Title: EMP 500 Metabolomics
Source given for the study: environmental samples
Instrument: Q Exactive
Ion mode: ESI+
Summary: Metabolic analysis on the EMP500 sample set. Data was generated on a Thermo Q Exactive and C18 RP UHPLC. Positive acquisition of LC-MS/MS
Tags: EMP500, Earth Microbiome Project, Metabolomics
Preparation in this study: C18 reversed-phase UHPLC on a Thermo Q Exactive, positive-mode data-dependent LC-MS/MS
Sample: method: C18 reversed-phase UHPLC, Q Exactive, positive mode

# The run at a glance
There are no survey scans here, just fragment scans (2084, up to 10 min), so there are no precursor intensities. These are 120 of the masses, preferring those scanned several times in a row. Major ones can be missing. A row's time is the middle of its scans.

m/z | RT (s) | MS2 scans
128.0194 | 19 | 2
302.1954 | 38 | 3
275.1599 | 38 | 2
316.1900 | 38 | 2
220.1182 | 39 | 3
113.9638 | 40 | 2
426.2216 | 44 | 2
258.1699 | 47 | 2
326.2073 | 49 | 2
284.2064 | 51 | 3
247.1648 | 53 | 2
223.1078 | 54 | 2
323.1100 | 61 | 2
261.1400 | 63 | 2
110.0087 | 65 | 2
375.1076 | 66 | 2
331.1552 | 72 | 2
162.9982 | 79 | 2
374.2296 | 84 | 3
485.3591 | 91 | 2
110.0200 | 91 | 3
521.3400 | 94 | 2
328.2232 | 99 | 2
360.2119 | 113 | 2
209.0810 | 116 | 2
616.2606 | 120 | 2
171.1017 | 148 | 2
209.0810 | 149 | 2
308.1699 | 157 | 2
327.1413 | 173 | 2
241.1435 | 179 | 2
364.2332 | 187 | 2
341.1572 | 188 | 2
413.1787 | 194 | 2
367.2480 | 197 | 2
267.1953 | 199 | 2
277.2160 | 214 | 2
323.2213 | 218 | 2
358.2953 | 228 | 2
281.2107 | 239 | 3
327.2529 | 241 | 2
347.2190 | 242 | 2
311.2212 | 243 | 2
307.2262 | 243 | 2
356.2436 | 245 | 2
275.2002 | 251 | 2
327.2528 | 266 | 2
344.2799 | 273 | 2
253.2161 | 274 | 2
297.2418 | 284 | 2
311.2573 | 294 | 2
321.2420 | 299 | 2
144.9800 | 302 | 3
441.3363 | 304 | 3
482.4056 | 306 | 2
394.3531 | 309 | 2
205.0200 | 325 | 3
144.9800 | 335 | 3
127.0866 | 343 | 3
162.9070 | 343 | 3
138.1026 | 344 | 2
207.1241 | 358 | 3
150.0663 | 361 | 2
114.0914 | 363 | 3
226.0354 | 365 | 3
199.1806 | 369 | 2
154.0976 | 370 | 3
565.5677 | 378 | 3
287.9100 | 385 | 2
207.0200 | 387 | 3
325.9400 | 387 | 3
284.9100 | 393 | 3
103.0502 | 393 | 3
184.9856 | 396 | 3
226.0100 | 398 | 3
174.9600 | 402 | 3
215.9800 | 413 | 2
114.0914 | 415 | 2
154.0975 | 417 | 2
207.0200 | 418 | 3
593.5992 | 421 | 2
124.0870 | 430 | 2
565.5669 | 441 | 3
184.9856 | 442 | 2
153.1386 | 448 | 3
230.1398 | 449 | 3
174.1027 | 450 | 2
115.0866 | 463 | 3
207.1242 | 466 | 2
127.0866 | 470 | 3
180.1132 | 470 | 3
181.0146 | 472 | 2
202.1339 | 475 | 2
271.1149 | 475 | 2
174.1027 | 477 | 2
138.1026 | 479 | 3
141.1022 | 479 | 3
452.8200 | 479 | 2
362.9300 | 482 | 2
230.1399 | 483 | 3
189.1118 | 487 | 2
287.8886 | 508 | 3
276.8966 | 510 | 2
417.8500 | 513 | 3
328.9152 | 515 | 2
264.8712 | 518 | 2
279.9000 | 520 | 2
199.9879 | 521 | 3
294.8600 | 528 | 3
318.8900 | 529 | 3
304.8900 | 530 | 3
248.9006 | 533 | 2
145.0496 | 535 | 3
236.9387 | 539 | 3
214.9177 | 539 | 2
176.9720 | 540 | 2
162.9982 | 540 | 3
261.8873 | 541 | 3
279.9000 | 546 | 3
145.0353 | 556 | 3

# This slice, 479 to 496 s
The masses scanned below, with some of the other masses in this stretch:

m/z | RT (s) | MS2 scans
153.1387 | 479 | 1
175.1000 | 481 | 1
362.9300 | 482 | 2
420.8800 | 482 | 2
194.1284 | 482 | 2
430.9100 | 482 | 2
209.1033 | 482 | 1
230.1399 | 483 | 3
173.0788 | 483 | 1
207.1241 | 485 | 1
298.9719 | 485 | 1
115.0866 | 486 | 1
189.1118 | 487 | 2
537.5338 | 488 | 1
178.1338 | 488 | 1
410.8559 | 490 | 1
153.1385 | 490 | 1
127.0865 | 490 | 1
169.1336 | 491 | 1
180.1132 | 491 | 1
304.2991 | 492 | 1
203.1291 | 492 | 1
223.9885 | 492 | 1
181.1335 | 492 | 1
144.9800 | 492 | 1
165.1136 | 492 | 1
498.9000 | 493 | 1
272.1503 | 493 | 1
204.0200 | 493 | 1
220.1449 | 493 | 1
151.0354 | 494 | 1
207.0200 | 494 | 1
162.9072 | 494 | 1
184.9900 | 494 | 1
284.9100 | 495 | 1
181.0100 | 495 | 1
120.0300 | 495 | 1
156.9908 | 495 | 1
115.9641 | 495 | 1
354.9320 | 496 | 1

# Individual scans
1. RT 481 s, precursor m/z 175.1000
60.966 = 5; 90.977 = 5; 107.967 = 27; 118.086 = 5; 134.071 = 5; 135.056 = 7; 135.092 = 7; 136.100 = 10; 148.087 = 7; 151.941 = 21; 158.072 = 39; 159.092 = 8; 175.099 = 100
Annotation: Ion C9H11N4+, likely [M+H]+ of C9H10N4; structure open.

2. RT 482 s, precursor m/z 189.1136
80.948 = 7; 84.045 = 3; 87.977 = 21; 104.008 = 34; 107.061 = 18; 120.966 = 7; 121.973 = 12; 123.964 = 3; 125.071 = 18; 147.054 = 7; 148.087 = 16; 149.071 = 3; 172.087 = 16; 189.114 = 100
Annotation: Tentative composition C10H13N4+.

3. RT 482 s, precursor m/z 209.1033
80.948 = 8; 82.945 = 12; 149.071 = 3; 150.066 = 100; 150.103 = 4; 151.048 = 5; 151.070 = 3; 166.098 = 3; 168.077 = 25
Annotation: Tentative composition C9H13N4O2+. Confidence 0.63.
Assigned peaks: m/z 150.066 C7H8N3O+; m/z 150.103 C8H12N3+; m/z 168.077 C7H10N3O2+

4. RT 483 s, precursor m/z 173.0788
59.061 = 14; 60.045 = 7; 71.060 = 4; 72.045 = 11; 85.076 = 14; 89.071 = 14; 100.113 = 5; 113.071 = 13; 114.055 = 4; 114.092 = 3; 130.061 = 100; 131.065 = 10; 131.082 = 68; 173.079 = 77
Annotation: Fragments with one fitting formula: 113.071 C5H9N2O+. No formula scored well. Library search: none.

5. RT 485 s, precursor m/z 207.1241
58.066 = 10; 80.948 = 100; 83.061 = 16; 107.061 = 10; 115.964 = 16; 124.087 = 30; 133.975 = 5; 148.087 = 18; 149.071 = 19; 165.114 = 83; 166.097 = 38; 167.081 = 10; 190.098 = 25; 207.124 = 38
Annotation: The ion is C10H15N4O+. Confidence 1.00.
Assigned peaks: m/z 58.066 C3H8N+; m/z 83.061 C4H7N2+; m/z 107.061 C6H7N2+; m/z 124.087 C6H10N3+; m/z 148.087 C8H10N3+; m/z 149.071 C8H9N2O+; m/z 165.114 C8H13N4+; m/z 166.097 C8H12N3O+; m/z 190.098 C10H12N3O+; m/z 207.124 precursor

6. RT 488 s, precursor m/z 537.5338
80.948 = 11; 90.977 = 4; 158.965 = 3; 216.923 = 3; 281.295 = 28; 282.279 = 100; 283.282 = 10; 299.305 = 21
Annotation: Likely N-[2-(hexadecanoylamino)ethyl]hexadecanamide, CCCCCCCCCCCCCCCC(=O)NCCNC(=O)CCCCCCCCCCCCCCC or a close isomer (C34H68N2O2, [M+H]+). Confidence 0.73. Class: Fatty Acyls.
Assigned peaks: m/z 281.295 C18H37N2+; m/z 282.279 C18H36NO+; m/z 299.305 C18H39N2O+

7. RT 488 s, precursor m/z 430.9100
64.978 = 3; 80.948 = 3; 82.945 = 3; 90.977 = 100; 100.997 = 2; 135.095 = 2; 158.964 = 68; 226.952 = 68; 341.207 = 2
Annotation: Reads as salt cluster ion. Confidence 0.80.

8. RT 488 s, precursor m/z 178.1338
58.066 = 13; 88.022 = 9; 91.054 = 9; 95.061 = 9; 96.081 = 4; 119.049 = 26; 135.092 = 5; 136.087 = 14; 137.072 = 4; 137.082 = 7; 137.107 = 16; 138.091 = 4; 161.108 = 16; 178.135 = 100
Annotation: Tentative composition C10H16N3+. This ion alone may not settle the call. Confidence 0.71.
Assigned peaks: m/z 58.066 C3H8N+; m/z 91.054 C7H7+; m/z 95.061 C5H7N2+; m/z 96.081 C6H10N+; m/z 135.092 C8H11N2+; m/z 136.087 C7H10N3+; m/z 137.107 C8H13N2+; m/z 161.108 C10H13N2+; m/z 178.135 precursor

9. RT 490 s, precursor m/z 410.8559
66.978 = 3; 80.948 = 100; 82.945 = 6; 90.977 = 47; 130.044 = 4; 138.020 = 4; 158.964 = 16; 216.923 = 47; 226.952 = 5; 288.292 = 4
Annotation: Reads as inorganic or metal-containing ion. Confidence 0.80.

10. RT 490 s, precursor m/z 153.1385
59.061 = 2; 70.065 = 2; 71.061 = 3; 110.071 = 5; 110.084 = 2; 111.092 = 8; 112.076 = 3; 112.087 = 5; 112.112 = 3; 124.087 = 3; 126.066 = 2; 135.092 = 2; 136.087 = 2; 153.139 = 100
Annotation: Tentative composition C9H17N2+.

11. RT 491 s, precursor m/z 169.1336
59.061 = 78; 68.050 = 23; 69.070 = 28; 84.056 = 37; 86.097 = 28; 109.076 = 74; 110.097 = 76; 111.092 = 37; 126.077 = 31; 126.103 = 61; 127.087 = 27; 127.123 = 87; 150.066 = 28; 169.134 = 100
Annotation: Ion C9H17N2O+, likely [M+H]+ of C9H16N2O; structure open. Confidence 0.82.
Assigned peaks: m/z 59.061 C2H7N2+; m/z 68.050 C4H6N+; m/z 69.070 C5H9+; m/z 86.097 C5H12N+; m/z 109.076 C6H9N2+; m/z 110.097 C7H12N+; m/z 111.092 C6H11N2+; m/z 127.087 C6H11N2O+; m/z 127.123 C7H15N2+; m/z 169.134 precursor

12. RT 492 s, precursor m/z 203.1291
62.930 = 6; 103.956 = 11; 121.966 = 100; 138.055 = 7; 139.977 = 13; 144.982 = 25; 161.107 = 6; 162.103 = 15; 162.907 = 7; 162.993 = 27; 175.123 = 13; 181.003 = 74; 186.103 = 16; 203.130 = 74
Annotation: Tentative composition C11H15N4+. The call may need more than this one scan. Much of the strong signal is not assigned to this ion.

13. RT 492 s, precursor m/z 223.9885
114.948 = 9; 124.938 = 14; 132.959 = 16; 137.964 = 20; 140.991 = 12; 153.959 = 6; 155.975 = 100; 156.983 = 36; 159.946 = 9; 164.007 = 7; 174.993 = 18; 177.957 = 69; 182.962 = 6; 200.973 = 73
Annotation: Reads as inorganic or metal-containing ion. Confidence 0.80.

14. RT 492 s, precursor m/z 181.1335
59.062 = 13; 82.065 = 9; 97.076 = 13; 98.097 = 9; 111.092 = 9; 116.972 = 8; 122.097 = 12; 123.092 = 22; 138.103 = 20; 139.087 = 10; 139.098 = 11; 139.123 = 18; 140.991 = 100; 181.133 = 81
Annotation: Tentative composition C10H17N2O+.

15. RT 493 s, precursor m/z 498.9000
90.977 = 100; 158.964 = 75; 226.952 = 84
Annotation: Reads as salt cluster ion. Confidence 0.96.

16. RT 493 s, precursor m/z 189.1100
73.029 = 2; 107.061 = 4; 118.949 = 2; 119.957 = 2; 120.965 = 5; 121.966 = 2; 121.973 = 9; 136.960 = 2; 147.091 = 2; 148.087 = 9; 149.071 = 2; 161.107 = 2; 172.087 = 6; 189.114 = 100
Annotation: Fragments with one fitting formula: 107.061 C6H7N2+. No formula scored well. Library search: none.

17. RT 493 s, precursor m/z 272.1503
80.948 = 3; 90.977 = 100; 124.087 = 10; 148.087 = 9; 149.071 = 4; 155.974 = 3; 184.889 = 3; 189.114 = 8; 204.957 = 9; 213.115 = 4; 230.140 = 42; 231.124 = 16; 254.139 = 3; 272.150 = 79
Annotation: Tentative composition C14H18N5O+.

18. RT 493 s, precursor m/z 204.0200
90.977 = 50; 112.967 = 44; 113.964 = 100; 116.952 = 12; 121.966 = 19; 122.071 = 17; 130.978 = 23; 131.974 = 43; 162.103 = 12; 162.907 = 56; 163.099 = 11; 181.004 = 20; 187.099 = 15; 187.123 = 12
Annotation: Reads as inorganic or metal-containing ion. Confidence 0.80.

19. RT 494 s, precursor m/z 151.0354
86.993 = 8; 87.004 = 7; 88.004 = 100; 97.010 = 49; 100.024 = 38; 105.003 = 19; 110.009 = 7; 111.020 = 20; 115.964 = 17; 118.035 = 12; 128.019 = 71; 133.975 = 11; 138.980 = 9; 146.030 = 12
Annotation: Likely magnesium adduct ion: MgC5H7N2O2+. A better scan would help confirm this. Confidence 0.80.

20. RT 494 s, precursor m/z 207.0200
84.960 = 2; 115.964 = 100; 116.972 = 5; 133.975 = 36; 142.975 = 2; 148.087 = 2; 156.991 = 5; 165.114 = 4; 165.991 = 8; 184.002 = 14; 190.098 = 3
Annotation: Reads as inorganic or metal-containing ion. A better scan would help confirm this. Confidence 0.78.

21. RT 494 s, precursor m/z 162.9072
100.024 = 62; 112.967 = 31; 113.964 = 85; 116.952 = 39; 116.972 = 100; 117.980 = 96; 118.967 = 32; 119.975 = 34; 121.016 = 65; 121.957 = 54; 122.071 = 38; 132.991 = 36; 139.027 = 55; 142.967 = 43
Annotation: Reads as inorganic or metal-containing ion. Confidence 0.80.

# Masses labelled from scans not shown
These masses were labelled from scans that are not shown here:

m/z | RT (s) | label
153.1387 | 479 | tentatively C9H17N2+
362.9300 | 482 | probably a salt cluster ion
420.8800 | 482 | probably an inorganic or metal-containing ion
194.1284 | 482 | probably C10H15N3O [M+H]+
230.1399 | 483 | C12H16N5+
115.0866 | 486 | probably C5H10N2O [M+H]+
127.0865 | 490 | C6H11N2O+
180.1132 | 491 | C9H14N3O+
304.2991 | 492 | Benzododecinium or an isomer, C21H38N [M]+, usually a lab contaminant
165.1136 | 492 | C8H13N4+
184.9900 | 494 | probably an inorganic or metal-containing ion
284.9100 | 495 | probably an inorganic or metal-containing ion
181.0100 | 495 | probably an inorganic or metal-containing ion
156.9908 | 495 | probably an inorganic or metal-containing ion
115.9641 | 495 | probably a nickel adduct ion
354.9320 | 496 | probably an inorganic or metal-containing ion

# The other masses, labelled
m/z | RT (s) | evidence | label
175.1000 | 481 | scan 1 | probably C9H10N4 [M+H]+
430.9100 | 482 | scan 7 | probably a salt cluster ion
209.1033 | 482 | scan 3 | tentatively C9H13N4O2+
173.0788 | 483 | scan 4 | unknown
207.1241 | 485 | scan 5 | C10H15N4O+
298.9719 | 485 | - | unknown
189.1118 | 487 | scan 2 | tentatively C10H13N4+
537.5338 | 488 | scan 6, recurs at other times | likely N-[2-(hexadecanoylamino)ethyl]hexadecanamide or an isomer, C34H68N2O2 [M+H]+, usually a lab contaminant (perhaps background, or a peak's tail)
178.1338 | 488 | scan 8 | tentatively C10H16N3+
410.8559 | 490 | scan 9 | probably an inorganic or metal-containing ion
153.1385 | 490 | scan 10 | tentatively C9H17N2+
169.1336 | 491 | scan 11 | probably C9H16N2O [M+H]+
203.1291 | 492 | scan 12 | tentatively C11H15N4+ (the spectrum may be mixed)
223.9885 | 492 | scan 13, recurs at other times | probably an inorganic or metal-containing ion (perhaps background, or a peak's tail)
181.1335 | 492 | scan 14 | tentatively C10H17N2O+
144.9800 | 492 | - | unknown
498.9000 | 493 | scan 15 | probably a salt cluster ion
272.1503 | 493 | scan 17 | tentatively C14H18N5O+
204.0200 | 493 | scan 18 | probably an inorganic or metal-containing ion
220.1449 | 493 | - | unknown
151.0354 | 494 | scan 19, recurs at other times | probably a magnesium adduct ion (perhaps background, or a peak's tail)
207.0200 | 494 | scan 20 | probably an inorganic or metal-containing ion
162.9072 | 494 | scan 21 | probably an inorganic or metal-containing ion
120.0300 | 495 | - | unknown